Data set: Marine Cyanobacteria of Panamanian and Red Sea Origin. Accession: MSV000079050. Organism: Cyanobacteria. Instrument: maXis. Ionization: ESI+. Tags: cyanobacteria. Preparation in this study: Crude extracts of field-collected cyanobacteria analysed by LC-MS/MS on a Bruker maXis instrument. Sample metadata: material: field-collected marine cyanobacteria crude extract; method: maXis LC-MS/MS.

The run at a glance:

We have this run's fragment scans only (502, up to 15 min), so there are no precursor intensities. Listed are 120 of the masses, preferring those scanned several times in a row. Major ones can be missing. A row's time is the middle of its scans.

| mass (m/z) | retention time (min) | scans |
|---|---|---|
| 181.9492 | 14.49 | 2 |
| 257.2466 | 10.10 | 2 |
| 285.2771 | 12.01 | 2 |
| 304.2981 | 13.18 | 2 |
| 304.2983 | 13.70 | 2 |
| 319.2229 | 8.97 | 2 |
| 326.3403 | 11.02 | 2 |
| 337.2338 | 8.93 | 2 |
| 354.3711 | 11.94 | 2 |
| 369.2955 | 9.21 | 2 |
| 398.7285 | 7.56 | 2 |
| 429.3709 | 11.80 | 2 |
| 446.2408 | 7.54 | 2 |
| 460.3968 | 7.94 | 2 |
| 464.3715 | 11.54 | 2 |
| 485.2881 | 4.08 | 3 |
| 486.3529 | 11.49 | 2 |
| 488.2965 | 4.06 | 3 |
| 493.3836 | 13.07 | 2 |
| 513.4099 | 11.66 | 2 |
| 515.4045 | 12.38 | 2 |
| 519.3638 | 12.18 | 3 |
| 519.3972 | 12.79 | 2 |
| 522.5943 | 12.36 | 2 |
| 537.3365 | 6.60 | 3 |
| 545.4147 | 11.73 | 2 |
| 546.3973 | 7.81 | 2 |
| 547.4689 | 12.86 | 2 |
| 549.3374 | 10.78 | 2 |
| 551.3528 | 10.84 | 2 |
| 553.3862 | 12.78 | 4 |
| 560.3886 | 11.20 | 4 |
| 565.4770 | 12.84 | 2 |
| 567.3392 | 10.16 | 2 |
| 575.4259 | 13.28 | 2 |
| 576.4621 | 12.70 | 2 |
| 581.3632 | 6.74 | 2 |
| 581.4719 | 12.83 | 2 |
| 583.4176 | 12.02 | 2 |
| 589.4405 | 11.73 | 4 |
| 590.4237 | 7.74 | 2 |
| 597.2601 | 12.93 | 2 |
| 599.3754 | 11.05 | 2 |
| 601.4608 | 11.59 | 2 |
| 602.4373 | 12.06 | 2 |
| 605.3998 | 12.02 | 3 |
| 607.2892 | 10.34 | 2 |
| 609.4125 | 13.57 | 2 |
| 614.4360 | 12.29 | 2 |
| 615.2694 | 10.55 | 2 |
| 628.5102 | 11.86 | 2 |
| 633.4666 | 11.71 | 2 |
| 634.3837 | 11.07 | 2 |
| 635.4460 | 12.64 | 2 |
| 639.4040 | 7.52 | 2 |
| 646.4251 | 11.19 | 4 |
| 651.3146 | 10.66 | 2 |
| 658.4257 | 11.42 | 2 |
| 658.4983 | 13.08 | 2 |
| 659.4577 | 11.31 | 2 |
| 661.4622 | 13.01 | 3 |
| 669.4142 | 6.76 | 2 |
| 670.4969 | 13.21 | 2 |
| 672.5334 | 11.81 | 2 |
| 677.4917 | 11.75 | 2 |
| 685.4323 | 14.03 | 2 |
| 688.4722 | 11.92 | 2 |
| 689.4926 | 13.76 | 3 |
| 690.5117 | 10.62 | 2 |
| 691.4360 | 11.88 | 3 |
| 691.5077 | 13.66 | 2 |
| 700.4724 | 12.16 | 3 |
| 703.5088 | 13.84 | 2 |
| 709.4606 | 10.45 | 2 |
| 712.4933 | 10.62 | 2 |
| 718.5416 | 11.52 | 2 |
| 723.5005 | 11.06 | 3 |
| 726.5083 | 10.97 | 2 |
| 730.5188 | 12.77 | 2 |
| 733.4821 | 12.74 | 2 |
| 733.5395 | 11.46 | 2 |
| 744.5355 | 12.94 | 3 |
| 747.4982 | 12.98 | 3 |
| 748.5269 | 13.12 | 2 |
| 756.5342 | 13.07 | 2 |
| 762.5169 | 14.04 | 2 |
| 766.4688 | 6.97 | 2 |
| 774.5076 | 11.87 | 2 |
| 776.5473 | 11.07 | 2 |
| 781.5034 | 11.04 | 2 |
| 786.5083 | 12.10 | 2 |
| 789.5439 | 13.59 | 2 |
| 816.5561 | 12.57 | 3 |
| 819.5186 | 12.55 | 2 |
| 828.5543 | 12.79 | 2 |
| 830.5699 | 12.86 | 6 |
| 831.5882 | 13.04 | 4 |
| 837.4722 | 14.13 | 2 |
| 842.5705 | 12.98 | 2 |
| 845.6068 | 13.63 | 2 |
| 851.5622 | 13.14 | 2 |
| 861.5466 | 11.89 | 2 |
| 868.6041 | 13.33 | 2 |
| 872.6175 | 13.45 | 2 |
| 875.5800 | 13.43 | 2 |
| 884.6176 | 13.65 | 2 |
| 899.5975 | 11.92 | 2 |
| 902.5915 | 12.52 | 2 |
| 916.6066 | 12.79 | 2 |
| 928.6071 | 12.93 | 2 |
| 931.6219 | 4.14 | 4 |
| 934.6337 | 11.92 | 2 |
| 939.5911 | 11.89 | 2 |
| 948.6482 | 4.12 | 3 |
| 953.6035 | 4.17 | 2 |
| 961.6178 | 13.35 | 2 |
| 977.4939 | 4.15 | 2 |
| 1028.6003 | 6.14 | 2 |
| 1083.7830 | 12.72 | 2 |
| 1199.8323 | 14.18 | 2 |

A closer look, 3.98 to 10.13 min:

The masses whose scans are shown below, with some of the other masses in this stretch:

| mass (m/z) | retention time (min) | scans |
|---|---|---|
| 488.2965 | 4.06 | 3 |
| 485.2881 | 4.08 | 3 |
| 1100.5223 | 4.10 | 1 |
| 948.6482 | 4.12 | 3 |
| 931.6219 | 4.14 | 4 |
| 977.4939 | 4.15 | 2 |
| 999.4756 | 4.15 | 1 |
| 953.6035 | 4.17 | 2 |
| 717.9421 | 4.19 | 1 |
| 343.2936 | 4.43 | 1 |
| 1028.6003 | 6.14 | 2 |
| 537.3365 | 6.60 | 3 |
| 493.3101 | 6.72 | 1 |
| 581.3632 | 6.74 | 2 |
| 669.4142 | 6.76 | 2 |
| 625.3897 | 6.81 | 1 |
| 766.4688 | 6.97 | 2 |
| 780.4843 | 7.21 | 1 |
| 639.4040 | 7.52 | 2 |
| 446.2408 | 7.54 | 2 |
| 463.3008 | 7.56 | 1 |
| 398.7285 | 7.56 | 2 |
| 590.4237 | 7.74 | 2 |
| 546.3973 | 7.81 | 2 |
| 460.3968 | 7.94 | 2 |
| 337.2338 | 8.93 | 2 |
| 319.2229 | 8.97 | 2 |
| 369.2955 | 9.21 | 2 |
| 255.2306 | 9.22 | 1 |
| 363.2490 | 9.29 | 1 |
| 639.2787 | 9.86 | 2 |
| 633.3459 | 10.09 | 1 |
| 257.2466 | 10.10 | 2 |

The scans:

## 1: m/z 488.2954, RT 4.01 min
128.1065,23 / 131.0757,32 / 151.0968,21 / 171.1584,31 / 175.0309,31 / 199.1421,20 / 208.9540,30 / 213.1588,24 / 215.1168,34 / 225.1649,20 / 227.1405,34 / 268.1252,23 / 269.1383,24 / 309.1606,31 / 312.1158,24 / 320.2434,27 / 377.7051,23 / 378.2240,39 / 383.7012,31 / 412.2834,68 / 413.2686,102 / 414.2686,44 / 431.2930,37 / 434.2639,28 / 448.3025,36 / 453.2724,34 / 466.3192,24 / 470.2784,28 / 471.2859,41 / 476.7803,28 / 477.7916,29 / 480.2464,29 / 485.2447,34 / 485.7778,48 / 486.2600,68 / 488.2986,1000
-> Best ion formula, uncertain: C26H43NNaO6+. This scan alone may not settle the call.

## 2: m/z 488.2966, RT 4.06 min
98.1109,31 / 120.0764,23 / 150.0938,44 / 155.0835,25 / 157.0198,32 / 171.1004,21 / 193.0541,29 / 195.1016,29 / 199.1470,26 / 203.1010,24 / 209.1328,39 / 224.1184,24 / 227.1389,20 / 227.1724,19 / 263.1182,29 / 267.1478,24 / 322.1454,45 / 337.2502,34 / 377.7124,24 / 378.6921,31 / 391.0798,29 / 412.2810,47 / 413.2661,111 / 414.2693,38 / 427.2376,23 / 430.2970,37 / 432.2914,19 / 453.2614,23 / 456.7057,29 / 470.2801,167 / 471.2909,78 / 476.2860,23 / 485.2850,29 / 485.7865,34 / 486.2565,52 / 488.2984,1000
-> Best ion formula, uncertain: C26H43NNaO6+. (p = 0.84). Likely class: Steroids and steroid derivatives.
Peaks:
- 488.2984 precursor
- 413.2661 C24H38NaO4+ (loss of C2H5NO2)
- 227.1389 C14H20NaO+
- 209.1328 C16H17+
- 195.1016 C11H15O3+

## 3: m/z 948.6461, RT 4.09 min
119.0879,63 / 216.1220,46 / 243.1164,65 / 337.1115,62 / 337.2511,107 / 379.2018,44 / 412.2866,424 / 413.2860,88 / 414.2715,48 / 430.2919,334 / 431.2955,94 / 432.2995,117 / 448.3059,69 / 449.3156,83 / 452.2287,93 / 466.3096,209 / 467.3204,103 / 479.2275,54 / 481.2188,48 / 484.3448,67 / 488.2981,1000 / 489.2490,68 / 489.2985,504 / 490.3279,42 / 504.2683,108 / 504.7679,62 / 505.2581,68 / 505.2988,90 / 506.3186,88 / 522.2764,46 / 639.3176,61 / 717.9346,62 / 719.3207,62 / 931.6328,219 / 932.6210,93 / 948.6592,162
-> Best ion formula, uncertain: C52H90N3O12+. Another ion of the same compound would help confirm this. (p = 0.76).
Peaks:
- 948.6592 precursor
- 932.6210 C51H86N3O12+ (loss of CH4)
- 931.6328 C52H87N2O12+ (loss of NH3)
- 639.3176 C31H47N2O12+
- 522.2764 C26H40N3O8+
- 216.1220 C10H18NO4+

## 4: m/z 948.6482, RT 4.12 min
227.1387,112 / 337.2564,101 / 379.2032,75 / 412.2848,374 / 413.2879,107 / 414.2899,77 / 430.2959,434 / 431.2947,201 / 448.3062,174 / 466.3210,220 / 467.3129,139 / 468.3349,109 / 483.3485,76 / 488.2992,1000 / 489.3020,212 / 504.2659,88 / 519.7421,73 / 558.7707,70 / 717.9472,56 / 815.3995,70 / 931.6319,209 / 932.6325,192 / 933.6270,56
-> Tentatively glycocholic acid, CC(CCC(=O)NCC(=O)O)C1CCC2C3C(O)CC4CC(O)CCC4(C)C3CC(O)C12C or a related isomer (C26H43NO6, [2M+NH4]+). Another ion of the same compound would help confirm this. (p = 0.51).
Peaks:
- 931.6319 C52H87N2O12+ (loss of NH3)
- 227.1387 C11H19N2O3+

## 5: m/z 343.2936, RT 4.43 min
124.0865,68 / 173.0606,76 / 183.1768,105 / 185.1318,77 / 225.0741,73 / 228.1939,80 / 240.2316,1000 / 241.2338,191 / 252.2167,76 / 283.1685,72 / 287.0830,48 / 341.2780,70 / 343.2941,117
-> Composition C19H39N2O3+; not identified further. (p = 1.00). Likely class: Carboxylic acids and derivatives.
Peaks:
- 343.2941 precursor
- 240.2316 C15H30NO+
- 228.1939 C13H26NO2+
- 185.1318 C14H17+

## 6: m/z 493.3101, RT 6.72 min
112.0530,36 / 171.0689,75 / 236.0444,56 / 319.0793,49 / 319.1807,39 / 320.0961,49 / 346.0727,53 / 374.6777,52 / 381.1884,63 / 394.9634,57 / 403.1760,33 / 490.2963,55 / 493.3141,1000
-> Best ion formula, uncertain: C26H46NaO7+. Another ion of the same compound would help confirm this.

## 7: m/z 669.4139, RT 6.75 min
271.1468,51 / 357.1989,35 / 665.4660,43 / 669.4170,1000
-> Composition C34H62NaO11+; not identified further. Another ion of the same compound would help confirm this.

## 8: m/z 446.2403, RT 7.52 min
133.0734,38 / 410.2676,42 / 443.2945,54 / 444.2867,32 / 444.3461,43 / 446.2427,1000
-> Best ion formula, uncertain: C24H38ClNNaO3+. Another ion of the same compound would help confirm this.

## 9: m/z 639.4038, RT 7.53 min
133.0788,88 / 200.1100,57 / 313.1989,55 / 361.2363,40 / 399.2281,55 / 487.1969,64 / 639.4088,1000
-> Best ion formula, uncertain: C33H60NaO10+. Another ion of the same compound would help confirm this.

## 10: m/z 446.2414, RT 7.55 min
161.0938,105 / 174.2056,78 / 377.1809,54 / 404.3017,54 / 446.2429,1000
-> Best ion formula, uncertain: C24H38ClNNaO3+. Another ion of the same compound would help confirm this.

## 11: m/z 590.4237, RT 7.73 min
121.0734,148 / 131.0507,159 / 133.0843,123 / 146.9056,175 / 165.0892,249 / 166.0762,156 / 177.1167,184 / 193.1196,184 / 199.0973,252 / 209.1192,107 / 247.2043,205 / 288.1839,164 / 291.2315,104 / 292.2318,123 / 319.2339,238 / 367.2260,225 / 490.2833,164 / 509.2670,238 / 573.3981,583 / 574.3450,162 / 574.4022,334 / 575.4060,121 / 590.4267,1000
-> Best ion formula, uncertain: C31H60NO9+. This scan alone may not settle the call. (p = 0.70).
Peaks:
- 590.4267 precursor
- 573.3981 C31H57O9+ (loss of NH3)
- 291.2315 C19H31O2+
- 288.1839 C14H26NO5+
- 247.2043 C17H27O+
- 209.1192 C12H17O3+
- 199.0973 C10H15O4+
- 165.0892 C10H13O2+
- 131.0507 C9H7O+

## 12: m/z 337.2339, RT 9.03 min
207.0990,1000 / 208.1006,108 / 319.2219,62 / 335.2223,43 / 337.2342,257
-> Best ion formula, uncertain: C18H34NaO4+. (p = 0.53).
Peaks:
- 337.2342 precursor
- 319.2219 C18H32NaO3+ (loss of H2O)
- 207.0990 C10H16NaO3+

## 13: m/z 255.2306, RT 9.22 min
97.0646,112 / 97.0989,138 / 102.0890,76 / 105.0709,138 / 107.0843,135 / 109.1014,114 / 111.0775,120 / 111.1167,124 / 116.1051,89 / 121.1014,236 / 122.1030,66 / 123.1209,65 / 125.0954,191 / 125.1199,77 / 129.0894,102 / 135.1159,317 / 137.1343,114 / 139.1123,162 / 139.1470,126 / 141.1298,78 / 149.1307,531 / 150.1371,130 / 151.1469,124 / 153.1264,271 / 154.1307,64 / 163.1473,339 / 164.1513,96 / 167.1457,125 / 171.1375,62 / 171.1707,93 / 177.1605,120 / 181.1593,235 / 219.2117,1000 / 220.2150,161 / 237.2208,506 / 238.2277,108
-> Composition C16H31O2+; not identified further. (p = 0.99).
Peaks:
- 237.2208 C16H29O+ (loss of H2O)
- 219.2117 C16H27+ (loss of 2 H2O)
- 181.1593 C12H21O+ (loss of C4H10O)
- 171.1375 C10H19O2+ (loss of C6H12)
- 153.1264 C10H17O+
- 151.1469 C11H19+
- 139.1470 C10H19+
- 139.1123 C9H15O+
- 137.1343 C10H17+
- 135.1159 C10H15+
- 129.0894 C7H13O2+
- 125.0954 C8H13O+
- 121.1014 C9H13+
- 111.1167 C8H15+
- 109.1014 C8H13+
- 107.0843 C8H11+
- 105.0709 C8H9+
- 97.0646 C6H9O+

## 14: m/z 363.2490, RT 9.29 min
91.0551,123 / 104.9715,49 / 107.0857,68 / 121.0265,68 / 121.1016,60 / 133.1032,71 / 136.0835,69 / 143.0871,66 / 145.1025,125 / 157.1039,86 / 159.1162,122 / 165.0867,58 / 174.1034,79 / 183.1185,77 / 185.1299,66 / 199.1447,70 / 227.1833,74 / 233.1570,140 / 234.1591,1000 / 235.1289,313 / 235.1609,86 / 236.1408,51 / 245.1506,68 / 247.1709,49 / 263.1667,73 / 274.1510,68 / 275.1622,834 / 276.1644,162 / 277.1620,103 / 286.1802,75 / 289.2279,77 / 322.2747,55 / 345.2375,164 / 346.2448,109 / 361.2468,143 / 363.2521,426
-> Likely formula C20H36O4 ([M+Na]+, ion C20H36NaO4+). (p = 0.88).
Peaks:
- 345.2375 C20H34NaO3+ (loss of H2O)
- 275.1622 C15H24NaO3+ (loss of C5H12O)
- 245.1506 C14H22NaO2+
- 235.1289 C12H20NaO3+
- 183.1185 C14H15+
- 165.0867 C8H14NaO2+
- 145.1025 C11H13+
- 143.0871 C11H11+
- 121.1016 C9H13+
- 121.0265 C5H6NaO2+
- 107.0857 C8H11+
- 91.0551 C7H7+

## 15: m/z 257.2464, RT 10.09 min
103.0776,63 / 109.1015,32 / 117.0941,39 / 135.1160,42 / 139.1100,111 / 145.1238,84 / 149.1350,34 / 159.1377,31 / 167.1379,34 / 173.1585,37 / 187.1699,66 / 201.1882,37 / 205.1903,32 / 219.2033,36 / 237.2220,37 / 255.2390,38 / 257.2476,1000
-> Best ion formula, uncertain: C16H33O2+.

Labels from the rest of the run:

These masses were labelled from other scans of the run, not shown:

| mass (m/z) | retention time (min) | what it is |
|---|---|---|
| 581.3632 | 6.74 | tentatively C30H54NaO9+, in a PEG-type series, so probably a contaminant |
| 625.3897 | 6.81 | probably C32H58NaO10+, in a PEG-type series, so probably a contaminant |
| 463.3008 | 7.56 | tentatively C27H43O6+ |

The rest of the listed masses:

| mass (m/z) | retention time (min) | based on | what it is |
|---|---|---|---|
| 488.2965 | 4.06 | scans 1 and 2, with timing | probably [M+Na]+ of the molecule that gives 948.6482 (tentatively glycocholic acid or an isomer) |
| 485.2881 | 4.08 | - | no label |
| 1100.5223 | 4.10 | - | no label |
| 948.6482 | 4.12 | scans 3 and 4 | tentatively glycocholic acid or an isomer, C26H43NO6 [2M+NH4]+ |
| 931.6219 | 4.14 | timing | probably [2M+H]+ of the molecule that gives 948.6482 (tentatively glycocholic acid or an isomer) |
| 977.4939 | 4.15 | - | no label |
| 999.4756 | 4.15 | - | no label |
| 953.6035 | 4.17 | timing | probably [2M+Na]+ of the molecule that gives 948.6482 (tentatively glycocholic acid or an isomer) |
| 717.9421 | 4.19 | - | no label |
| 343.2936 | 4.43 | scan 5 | C19H39N2O3+ |
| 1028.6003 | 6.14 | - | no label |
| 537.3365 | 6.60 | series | probably an ethoxylated polymer, in a series with steps of C2H4O |
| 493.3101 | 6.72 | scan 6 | tentatively C26H46NaO7+, in a PEG-type series, so probably a contaminant |
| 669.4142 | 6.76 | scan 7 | probably C34H62NaO11+, in a PEG-type series, so probably a contaminant |
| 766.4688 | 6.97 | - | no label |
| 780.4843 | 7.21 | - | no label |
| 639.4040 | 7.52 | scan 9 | tentatively C33H60NaO10+, in a PEG-type series, so probably a contaminant |
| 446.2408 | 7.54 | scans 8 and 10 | tentatively C24H38ClNNaO3+ |
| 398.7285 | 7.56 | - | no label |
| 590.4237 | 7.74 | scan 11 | tentatively C31H60NO9+ |
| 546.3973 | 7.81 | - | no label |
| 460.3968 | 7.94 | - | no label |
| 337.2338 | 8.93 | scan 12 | tentatively C18H34NaO4+ |
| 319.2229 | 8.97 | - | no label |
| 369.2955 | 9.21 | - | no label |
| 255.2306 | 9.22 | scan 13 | C16H31O2+ |
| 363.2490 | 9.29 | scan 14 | probably C20H36O4 [M+Na]+ |
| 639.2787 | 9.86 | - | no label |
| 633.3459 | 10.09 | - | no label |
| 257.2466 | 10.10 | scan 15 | tentatively C16H33O2+ |

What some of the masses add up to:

- At 4.12 min, 4 masses probably come from one molecule, tentatively glycocholic acid or an isomer (C26H43NO6): 948.6482 [2M+NH4]+, 488.2965 [M+Na]+, 931.6219 [2M+H]+ and 953.6035 [2M+Na]+.